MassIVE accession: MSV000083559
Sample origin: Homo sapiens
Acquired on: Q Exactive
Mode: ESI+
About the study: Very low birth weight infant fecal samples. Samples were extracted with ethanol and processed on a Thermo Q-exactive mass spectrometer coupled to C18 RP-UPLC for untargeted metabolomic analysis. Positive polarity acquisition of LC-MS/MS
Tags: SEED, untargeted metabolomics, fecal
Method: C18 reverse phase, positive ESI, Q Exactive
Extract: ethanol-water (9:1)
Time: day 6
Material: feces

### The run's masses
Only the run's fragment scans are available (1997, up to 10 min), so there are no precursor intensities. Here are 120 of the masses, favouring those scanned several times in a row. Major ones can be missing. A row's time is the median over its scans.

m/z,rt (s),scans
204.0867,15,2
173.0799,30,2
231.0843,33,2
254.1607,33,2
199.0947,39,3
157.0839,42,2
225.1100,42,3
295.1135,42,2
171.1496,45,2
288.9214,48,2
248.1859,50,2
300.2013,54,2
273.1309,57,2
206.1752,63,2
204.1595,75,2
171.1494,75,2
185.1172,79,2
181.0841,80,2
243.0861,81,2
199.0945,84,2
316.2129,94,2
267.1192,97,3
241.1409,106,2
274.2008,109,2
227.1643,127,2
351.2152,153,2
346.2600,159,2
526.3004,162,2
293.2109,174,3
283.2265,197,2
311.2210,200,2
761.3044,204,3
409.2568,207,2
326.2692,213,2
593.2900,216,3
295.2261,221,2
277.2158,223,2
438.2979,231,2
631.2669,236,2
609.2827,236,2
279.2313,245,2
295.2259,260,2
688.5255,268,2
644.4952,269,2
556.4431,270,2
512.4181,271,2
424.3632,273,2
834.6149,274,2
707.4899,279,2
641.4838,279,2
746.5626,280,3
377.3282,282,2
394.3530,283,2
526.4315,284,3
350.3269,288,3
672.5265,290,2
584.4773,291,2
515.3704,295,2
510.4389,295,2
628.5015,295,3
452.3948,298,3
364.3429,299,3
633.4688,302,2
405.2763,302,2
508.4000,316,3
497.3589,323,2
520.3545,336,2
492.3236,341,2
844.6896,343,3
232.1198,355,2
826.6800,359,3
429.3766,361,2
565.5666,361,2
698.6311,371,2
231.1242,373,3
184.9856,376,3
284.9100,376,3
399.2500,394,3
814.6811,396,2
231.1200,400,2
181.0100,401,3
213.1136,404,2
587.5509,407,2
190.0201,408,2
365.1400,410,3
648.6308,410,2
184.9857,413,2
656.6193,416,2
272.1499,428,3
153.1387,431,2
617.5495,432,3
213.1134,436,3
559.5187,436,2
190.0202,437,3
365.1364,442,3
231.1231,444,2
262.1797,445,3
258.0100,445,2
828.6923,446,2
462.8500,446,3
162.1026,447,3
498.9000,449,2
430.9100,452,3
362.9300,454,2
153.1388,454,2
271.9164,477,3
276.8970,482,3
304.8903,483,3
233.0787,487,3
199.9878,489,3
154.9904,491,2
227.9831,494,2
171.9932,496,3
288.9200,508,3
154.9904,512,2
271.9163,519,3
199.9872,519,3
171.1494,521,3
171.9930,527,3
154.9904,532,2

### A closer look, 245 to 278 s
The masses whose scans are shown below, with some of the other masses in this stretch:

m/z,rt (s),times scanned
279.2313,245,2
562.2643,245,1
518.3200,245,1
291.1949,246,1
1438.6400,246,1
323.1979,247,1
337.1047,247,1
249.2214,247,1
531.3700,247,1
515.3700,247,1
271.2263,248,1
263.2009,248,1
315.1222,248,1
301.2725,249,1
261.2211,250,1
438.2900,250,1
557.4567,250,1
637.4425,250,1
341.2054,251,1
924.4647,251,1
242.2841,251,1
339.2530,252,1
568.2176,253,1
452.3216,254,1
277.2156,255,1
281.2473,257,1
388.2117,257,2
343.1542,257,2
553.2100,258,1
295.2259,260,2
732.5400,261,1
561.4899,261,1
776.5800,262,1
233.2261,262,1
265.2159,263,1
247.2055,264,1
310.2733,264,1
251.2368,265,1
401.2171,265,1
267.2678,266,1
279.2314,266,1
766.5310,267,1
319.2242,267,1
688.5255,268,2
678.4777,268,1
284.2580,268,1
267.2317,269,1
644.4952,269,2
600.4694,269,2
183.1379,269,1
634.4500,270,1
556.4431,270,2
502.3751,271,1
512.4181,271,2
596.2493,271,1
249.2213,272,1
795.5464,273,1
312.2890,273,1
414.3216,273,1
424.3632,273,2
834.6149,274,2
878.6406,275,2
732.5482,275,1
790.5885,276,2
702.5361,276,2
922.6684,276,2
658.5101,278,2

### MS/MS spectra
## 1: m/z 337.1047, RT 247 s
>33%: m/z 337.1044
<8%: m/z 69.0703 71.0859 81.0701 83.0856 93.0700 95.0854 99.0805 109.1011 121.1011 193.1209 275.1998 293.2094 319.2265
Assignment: Ion C18H18NaO5+, likely [M+Na]+ of C18H18O5; structure open. Estimated probability 0.75.
Assigned peaks: 337.1044 C18H18NaO5+ (precursor); 121.1011 C9H13+; 109.1011 C8H13+; 99.0805 C6H11O+; 95.0854 C7H11+; 93.0700 C7H9+; 83.0856 C6H11+; 81.0701 C6H9+; 71.0859 C5H11+; 69.0703 C5H9+

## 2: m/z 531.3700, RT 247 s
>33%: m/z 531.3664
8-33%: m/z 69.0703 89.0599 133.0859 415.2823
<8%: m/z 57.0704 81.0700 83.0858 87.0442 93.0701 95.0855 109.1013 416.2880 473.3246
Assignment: Ion formula probably C32H51O6+. Estimated probability 0.53.
Assigned peaks: 531.3664 C32H51O6+ (precursor); 473.3246 C29H45O5+ loss of C3H6O; 415.2823 C26H39O4+; 109.1013 C8H13+; 95.0855 C7H11+; 93.0701 C7H9+; 87.0442 C4H7O2+; 83.0858 C6H11+; 81.0700 C6H9+; 69.0703 C5H9+; 57.0704 C4H9+

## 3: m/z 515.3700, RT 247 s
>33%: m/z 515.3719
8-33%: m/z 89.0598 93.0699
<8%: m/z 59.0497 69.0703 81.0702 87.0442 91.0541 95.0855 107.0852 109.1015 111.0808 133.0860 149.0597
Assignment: Ion formula probably C30H52NaO5+. This spectrum alone may not be enough to confirm it. Estimated probability 0.58.
Assigned peaks: 515.3719 C30H52NaO5+ (precursor); 149.0597 C9H9O2+; 111.0808 C7H11O+; 109.1015 C8H13+; 107.0852 C8H11+; 95.0855 C7H11+; 93.0699 C7H9+; 91.0541 C7H7+; 87.0442 C4H7O2+; 81.0702 C6H9+; 69.0703 C5H9+; 59.0497 C3H7O+

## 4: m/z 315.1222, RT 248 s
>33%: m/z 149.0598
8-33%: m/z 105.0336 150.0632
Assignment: Likely Diethylene glycol dibenzoate, O=C(OCCOCCOC(=O)c1ccccc1)c1ccccc1 (C18H18O5, [M+H]+). Estimated probability 0.83.
Assigned peaks: 149.0598 C9H9O2+; 105.0336 C7H5O+ benzoyl
Candidates for C18H18O5 [M+H]+, with the chance of each: Diethylene glycol dibenzoate, O=C(OCCOCCOC(=O)c1ccccc1)c1ccccc1: 83%; other: 17%

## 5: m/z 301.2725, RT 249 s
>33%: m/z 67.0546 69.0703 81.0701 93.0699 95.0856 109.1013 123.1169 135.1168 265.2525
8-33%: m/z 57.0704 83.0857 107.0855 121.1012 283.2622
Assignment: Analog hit: FA 18:1 | [M+H]+ | delta +18.0106 | +H2O. Ion formula C18H37O3+. Most simply water added: a hydrated form, or a less dehydrated ion of the same compound, position undetermined. Treat the relationship as a lead only.
Assigned peaks: 283.2622 C18H35O2+ loss of H2O; 265.2525 C18H33O+ loss of 2 H2O; 135.1168 C10H15+; 123.1169 C9H15+; 121.1012 C9H13+; 109.1013 C8H13+; 107.0855 C8H11+; 95.0856 C7H11+; 93.0699 C7H9+; 83.0857 C6H11+; 81.0701 C6H9+; 69.0703 C5H9+; 67.0546 C5H7+; 57.0704 C4H9+

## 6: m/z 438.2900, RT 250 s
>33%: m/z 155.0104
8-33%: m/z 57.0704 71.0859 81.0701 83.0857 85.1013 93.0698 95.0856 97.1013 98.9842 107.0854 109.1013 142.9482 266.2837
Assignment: Ion formula probably C25H41O6+. The selected precursor is its M+1 isotope peak. Estimated probability 0.57.

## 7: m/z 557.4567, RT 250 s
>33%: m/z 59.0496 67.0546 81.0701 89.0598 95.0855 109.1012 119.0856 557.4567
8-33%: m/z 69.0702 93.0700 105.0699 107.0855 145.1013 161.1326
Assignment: Composition C36H61O4+; not identified further. Estimated probability 1.00. Likely class: Fatty Acyls.
Assigned peaks: 557.4567 C36H61O4+ (precursor); 161.1326 C12H17+; 145.1013 C11H13+; 119.0856 C9H11+; 109.1012 C8H13+; 107.0855 C8H11+; 105.0699 C8H9+; 95.0855 C7H11+; 93.0700 C7H9+; 81.0701 C6H9+; 69.0702 C5H9+; 67.0546 C5H7+; 59.0496 C3H7O+

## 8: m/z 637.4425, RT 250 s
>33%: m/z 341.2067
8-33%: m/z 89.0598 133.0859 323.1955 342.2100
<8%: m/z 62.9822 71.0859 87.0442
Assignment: Tentative formulas, best first: C35H61N2O8+ 0.14. Low-mass fragments fit 89.0598 C4H9O2+, 71.0859 C5H11+. Possible markers: 89.0598 (polyethylene glycol unit).

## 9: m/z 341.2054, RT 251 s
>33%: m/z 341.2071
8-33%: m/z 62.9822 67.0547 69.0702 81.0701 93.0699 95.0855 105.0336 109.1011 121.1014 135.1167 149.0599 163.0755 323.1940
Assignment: Tentative formulas, best first: C17H29N2O5+ 0.55. Top candidate: [M+H]+ of C17H28N2O5. If C17H29N2O5+: assigned ions: 163.0755 C10H11O2+, 149.0599 C9H9O2+, 135.1167 C10H15+, 121.1014 C9H13+, 109.1011 C8H13+, 105.0336 C7H5O+, 95.0855 C7H11+, 93.0699 C7H9+, 81.0701 C6H9+, 69.0702 C5H9+, 67.0547 C5H7+. Losses from the precursor: H2O to 323.1940.

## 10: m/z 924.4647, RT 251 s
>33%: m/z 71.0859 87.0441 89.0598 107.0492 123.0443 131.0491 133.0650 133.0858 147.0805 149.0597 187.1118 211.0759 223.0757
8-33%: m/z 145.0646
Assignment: Low-mass fragments fit 89.0598 C4H9O2+, 87.0441 C4H7O2+, 71.0859 C5H11+. Possible markers: 89.0598 (polyethylene glycol unit).

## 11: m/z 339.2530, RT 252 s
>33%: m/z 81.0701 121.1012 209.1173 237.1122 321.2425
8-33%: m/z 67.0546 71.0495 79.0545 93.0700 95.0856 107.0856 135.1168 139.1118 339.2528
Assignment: Ion C20H35O4+, likely [M+H]+ of C20H34O4; structure open. Estimated probability 0.86.
Assigned peaks: 339.2528 C20H35O4+ (precursor); 321.2425 C20H33O3+ loss of H2O; 209.1173 C12H17O3+; 139.1118 C9H15O+; 135.1168 C10H15+; 121.1012 C9H13+; 107.0856 C8H11+; 95.0856 C7H11+; 93.0700 C7H9+; 81.0701 C6H9+; 79.0545 C6H7+; 71.0495 C4H7O+; 67.0546 C5H7+

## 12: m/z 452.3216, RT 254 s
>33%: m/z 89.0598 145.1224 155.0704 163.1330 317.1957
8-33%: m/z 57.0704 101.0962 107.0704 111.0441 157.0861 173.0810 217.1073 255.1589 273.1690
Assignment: Likely Bis[2-(2-butoxyethoxy)ethyl] hexandioate, CCCCOCCOCCOC(=O)CCCCC(=O)OCCOCCOCCCC (C22H42O8, [M+NH4]+). Estimated probability 0.71.
Assigned peaks: 217.1073 C10H17O5+; 173.0810 C8H13O4+; 163.1330 C8H19O3+; 157.0861 C8H13O3+; 155.0704 C8H11O3+; 145.1224 C8H17O2+; 111.0441 C6H7O2+; 107.0704 C4H11O3+; 101.0962 C6H13O+; 89.0598 C4H9O2+; 57.0704 C4H9+
Candidates for C22H42O8 [M+NH4]+, with the chance of each: Bis[2-(2-butoxyethoxy)ethyl] hexandioate, CCCCOCCOCCOC(=O)CCCCC(=O)OCCOCCOCCCC: 71%; bis[2-(2-butoxyethoxy)ethyl] 2-propylpropanedioate, CCCCOCCOCCOC(=O)C(CCC)C(=O)OCCOCCOCCCC: 3%; other: 26%

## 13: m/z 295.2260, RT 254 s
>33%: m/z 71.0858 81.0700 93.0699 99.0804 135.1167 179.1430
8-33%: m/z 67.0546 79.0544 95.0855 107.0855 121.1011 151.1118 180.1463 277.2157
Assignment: Lipid FA 18:3;O (C18H30O3, [M+H]+), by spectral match. The places of the oxygens and of any double bond are not determined.
Assigned peaks: 277.2157 C18H29O2+ loss of H2O; 179.1430 C12H19O+; 151.1118 C10H15O+; 135.1167 C10H15+; 121.1011 C9H13+; 107.0855 C8H11+; 99.0804 C6H11O+; 95.0855 C7H11+; 93.0699 C7H9+; 81.0700 C6H9+; 79.0544 C6H7+; 71.0858 C5H11+; 67.0546 C5H7+

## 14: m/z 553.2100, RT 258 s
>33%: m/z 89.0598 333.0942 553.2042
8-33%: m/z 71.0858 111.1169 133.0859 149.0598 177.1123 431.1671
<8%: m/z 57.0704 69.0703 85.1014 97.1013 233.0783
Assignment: Low-mass fragments fit 111.1169 C8H15+, 97.1013 C7H13+, 89.0598 C4H9O2+, 85.1014 C6H13+, 71.0858 C5H11+, 69.0703 C5H9+, 57.0704 C4H9+. Possible markers: 89.0598 (polyethylene glycol unit).

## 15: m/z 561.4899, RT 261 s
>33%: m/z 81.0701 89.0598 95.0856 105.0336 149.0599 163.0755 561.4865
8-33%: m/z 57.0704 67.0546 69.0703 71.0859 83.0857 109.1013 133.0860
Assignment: Ion formula probably C36H65O4+. Estimated probability 0.56.
Assigned peaks: 561.4865 C36H65O4+ (precursor); 163.0755 C10H11O2+; 149.0599 C9H9O2+; 109.1013 C8H13+; 105.0336 C7H5O+; 95.0856 C7H11+; 83.0857 C6H11+; 81.0701 C6H9+; 71.0859 C5H11+; 69.0703 C5H9+; 67.0546 C5H7+; 57.0704 C4H9+

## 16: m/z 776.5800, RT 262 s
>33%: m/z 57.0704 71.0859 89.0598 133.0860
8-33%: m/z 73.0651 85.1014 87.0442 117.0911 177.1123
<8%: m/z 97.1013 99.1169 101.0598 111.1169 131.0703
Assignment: Ion C38H82NO14+, likely [M+NH4]+ of C38H78O14; structure open. Estimated probability 0.85. Likely class: Organooxygen compounds.
Assigned peaks: 177.1123 C8H17O4+; 133.0860 C6H13O3+; 131.0703 C6H11O3+; 117.0911 C6H13O2+; 111.1169 C8H15+; 101.0598 C5H9O2+; 99.1169 C7H15+; 97.1013 C7H13+; 89.0598 C4H9O2+; 87.0442 C4H7O2+; 85.1014 C6H13+; 73.0651 C4H9O+; 71.0859 C5H11+; 57.0704 C4H9+

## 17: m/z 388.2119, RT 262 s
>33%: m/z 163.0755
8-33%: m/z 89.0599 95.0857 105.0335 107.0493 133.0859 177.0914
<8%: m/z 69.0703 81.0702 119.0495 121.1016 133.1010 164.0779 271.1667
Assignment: Ion C22H30NO5+, likely [M+NH4]+ of C22H26O5; structure open. Estimated probability 0.94.
Assigned peaks: 177.0914 C11H13O2+; 163.0755 C10H11O2+; 133.1010 C10H13+; 121.1016 C9H13+; 119.0495 C8H7O+; 107.0493 C7H7O+; 105.0335 C7H5O+; 95.0857 C7H11+; 81.0702 C6H9+; 69.0703 C5H9+

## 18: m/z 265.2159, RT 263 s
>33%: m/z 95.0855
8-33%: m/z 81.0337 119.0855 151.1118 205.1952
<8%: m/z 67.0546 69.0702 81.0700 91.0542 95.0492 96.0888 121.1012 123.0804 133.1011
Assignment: Composition C17H29O2+; not identified further. This ion alone may not settle the call. Estimated probability 0.93.
Assigned peaks: 205.1952 C15H25+ loss of C2H4O2; 151.1118 C10H15O+; 133.1011 C10H13+; 123.0804 C8H11O+; 121.1012 C9H13+; 119.0855 C9H11+; 95.0855 C7H11+; 95.0492 C6H7O+; 91.0542 C7H7+; 81.0700 C6H9+; 81.0337 C5H5O+; 69.0702 C5H9+; 67.0546 C5H7+

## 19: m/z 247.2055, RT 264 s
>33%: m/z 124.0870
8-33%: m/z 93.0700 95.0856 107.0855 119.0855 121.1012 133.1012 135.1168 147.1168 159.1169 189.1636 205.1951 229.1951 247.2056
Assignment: Composition C17H27O+; not identified further. Estimated probability 0.97.
Assigned peaks: 247.2056 C17H27O+ (precursor); 229.1951 C17H25+ loss of H2O; 205.1951 C15H25+ loss of C2H2O; 189.1636 C14H21+ loss of C3H6O; 159.1169 C12H15+ loss of C5H12O; 147.1168 C11H15+; 135.1168 C10H15+; 133.1012 C10H13+; 121.1012 C9H13+; 119.0855 C9H11+; 107.0855 C8H11+; 95.0856 C7H11+; 93.0700 C7H9+

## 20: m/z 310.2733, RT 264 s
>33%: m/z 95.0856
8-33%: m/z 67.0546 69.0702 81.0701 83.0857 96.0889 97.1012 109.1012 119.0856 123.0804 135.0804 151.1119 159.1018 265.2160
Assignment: Ion formula probably C19H36NO2+. Estimated probability 0.73.
Assigned peaks: 265.2160 C17H29O2+ loss of C2H7N; 151.1119 C10H15O+; 135.0804 C9H11O+; 123.0804 C8H11O+; 119.0856 C9H11+; 109.1012 C8H13+; 97.1012 C7H13+; 95.0856 C7H11+; 83.0857 C6H11+; 81.0701 C6H9+; 69.0702 C5H9+; 67.0546 C5H7+

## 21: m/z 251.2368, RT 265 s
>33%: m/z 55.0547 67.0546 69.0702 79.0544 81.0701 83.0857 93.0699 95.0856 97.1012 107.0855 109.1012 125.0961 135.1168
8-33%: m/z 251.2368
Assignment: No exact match. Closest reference: FA 16:1 ([M+H-H2O]+ 237.2213), shifted by +14.0157 (+CH2). That gives C17H31O+. Probably one more CH2 (methylated form or homolog); the site is not known. The link is tentative.
Assigned peaks: 251.2368 C17H31O+ (precursor); 135.1168 C10H15+; 125.0961 C8H13O+; 109.1012 C8H13+; 107.0855 C8H11+; 97.1012 C7H13+; 95.0856 C7H11+; 93.0699 C7H9+; 83.0857 C6H11+; 81.0701 C6H9+; 79.0544 C6H7+; 69.0702 C5H9+; 67.0546 C5H7+; 55.0547 C4H7+

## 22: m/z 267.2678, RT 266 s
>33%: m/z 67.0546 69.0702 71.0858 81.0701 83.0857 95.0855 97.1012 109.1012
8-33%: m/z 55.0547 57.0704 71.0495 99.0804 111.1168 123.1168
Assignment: Tentatively the lipid FOH 18:2 (C18H34O, [M+H]+). Estimated probability 0.52.
Assigned peaks: 123.1168 C9H15+; 111.1168 C8H15+; 109.1012 C8H13+; 99.0804 C6H11O+; 97.1012 C7H13+; 95.0855 C7H11+; 83.0857 C6H11+; 81.0701 C6H9+; 71.0858 C5H11+; 71.0495 C4H7O+; 69.0702 C5H9+; 67.0546 C5H7+; 57.0704 C4H9+; 55.0547 C4H7+

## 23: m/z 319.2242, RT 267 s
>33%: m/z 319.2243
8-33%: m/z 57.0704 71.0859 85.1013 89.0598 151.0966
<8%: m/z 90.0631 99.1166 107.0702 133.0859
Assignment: Composition C18H32NaO3+; not identified further. This ion alone may not settle the call. Estimated probability 0.94.
Assigned peaks: 319.2243 C18H32NaO3+ (precursor); 107.0702 C4H11O3+; 99.1166 C7H15+; 85.1013 C6H13+; 71.0859 C5H11+; 57.0704 C4H9+

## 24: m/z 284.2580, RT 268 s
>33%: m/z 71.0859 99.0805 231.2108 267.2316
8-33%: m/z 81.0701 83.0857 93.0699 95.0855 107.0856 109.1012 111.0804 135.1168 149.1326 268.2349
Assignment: Composition C17H34NO2+; not identified further. Estimated probability 0.91.
Assigned peaks: 267.2316 C17H31O2+ loss of NH3; 231.2108 C17H27+ loss of 2 H2O + NH3; 149.1326 C11H17+; 135.1168 C10H15+; 111.0804 C7H11O+; 109.1012 C8H13+; 107.0856 C8H11+; 99.0805 C6H11O+; 95.0855 C7H11+; 93.0699 C7H9+; 83.0857 C6H11+; 81.0701 C6H9+; 71.0859 C5H11+

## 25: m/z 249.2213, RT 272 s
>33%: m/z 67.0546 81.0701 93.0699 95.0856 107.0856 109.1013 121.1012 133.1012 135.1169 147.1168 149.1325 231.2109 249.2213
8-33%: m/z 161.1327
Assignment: Composition C17H29O+; not identified further. Estimated probability 1.00.
Assigned peaks: 249.2213 C17H29O+ (precursor); 231.2109 C17H27+ loss of H2O; 161.1327 C12H17+ loss of C5H12O; 149.1325 C11H17+; 147.1168 C11H15+; 135.1169 C10H15+; 133.1012 C10H13+; 121.1012 C9H13+; 109.1013 C8H13+; 107.0856 C8H11+; 95.0856 C7H11+; 93.0699 C7H9+; 81.0701 C6H9+; 67.0546 C5H7+

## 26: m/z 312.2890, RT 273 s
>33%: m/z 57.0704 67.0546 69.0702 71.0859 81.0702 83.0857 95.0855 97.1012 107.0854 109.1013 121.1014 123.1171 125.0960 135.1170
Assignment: Composition C19H38NO2+; not identified further. Estimated probability 1.00.
Assigned peaks: 135.1170 C10H15+; 125.0960 C8H13O+; 123.1171 C9H15+; 121.1014 C9H13+; 109.1013 C8H13+; 107.0854 C8H11+; 97.1012 C7H13+; 95.0855 C7H11+; 83.0857 C6H11+; 81.0702 C6H9+; 71.0859 C5H11+; 69.0702 C5H9+; 67.0546 C5H7+; 57.0704 C4H9+

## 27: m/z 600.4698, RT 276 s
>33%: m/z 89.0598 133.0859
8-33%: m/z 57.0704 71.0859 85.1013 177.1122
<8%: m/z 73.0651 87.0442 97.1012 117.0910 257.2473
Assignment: Neutral formula C30H62O10 ([M+NH4]+); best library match Polidocanol, SMILES CCCCCCCCCCCCOCCOCCOCCOCCOCCOCCOCCOCCOCCO. Chain, branch and double-bond positions are not determined.
Assigned peaks: 257.2473 C16H33O2+; 177.1122 C8H17O4+; 133.0859 C6H13O3+; 117.0910 C6H13O2+; 97.1012 C7H13+; 89.0598 C4H9O2+; 87.0442 C4H7O2+; 85.1013 C6H13+; 73.0651 C4H9O+; 71.0859 C5H11+; 57.0704 C4H9+

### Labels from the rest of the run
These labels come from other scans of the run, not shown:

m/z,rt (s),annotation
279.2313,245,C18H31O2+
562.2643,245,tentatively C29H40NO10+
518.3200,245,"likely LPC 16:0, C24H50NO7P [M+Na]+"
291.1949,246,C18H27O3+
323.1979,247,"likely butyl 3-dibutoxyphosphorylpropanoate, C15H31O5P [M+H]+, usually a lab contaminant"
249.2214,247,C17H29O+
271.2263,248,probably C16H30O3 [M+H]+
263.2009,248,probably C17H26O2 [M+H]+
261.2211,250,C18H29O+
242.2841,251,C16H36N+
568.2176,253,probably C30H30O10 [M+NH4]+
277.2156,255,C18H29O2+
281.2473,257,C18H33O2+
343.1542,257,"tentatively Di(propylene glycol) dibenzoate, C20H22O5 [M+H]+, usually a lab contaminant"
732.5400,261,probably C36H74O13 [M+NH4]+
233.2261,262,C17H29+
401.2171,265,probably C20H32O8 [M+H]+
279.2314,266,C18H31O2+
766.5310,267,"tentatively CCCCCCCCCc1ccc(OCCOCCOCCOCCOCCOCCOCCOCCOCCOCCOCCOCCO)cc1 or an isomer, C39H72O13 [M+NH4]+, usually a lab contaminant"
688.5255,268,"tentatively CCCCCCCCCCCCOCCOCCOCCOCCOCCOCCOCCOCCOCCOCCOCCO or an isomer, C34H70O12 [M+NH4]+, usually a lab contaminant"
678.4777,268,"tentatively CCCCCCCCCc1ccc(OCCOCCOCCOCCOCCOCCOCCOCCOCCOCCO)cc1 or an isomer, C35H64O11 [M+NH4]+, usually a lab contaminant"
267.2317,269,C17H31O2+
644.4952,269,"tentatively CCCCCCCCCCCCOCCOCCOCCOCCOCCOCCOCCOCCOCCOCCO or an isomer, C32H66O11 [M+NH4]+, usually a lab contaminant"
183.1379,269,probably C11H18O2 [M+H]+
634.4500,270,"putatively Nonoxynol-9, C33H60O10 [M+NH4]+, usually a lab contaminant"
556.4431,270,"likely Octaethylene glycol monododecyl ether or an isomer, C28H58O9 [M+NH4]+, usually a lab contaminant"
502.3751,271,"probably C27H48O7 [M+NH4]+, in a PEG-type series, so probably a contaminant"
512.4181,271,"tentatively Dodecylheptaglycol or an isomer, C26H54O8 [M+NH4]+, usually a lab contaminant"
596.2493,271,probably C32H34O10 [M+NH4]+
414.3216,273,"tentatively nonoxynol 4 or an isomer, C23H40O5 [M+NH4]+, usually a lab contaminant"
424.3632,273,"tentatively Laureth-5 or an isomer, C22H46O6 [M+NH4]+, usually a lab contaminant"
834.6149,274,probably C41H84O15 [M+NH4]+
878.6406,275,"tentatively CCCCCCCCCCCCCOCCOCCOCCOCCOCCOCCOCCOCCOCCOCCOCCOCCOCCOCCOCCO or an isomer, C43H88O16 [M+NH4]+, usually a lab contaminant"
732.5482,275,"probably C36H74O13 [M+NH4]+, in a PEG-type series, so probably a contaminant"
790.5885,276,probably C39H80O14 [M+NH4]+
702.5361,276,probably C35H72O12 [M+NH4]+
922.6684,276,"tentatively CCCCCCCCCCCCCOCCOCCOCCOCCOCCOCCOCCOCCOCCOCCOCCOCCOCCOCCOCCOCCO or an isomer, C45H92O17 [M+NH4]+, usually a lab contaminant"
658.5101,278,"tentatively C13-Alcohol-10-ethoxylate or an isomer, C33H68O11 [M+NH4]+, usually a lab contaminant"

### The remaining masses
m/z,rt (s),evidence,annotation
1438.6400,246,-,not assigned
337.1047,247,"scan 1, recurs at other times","probably C18H18O5 [M+Na]+ (perhaps background, or a peak's tail)"
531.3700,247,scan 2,tentatively C32H51O6+
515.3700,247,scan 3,tentatively C30H52NaO5+
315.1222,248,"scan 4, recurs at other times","likely Diethylene glycol dibenzoate, C18H18O5 [M+H]+, usually a lab contaminant (perhaps background, or a peak's tail)"
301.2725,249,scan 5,C18H37O3+
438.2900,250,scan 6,perhaps an isotope peak of C25H41O6+
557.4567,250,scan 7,C36H61O4+
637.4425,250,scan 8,not assigned
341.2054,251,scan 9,not assigned
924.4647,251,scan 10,not assigned
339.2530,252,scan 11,probably C20H34O4 [M+H]+
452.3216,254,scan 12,"likely Bis[2-(2-butoxyethoxy)ethyl] hexandioate, C22H42O8 [M+NH4]+, usually a lab contaminant"
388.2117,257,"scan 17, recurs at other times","probably C22H26O5 [M+NH4]+ (perhaps background, or a peak's tail)"
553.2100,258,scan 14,not assigned
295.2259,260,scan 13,"putatively FA 18:3;O, C18H30O3 [M+H]+"
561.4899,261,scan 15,tentatively C36H65O4+
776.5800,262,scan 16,"probably C38H78O14 [M+NH4]+, in a PEG-type series, so probably a contaminant"
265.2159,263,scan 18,probably C17H29O2+
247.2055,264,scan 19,C17H27O+
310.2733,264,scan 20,tentatively C19H36NO2+
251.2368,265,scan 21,C17H31O+
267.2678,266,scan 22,"tentatively FOH 18:2, C18H34O [M+H]+"
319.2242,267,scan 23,probably C18H32NaO3+
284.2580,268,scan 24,C17H34NO2+
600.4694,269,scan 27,"putatively Polidocanol or an isomer, C30H62O10 [M+NH4]+, usually a lab contaminant"
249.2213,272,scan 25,C17H29O+
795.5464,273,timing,probably [M+Na]+ of the molecule that gives 790.5885 (C39H80O14)
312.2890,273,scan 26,C19H38NO2+

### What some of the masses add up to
- At 276 s, 2 masses probably come from one molecule, C39H80O14: 790.5885 [M+NH4]+ and 795.5464 [M+Na]+.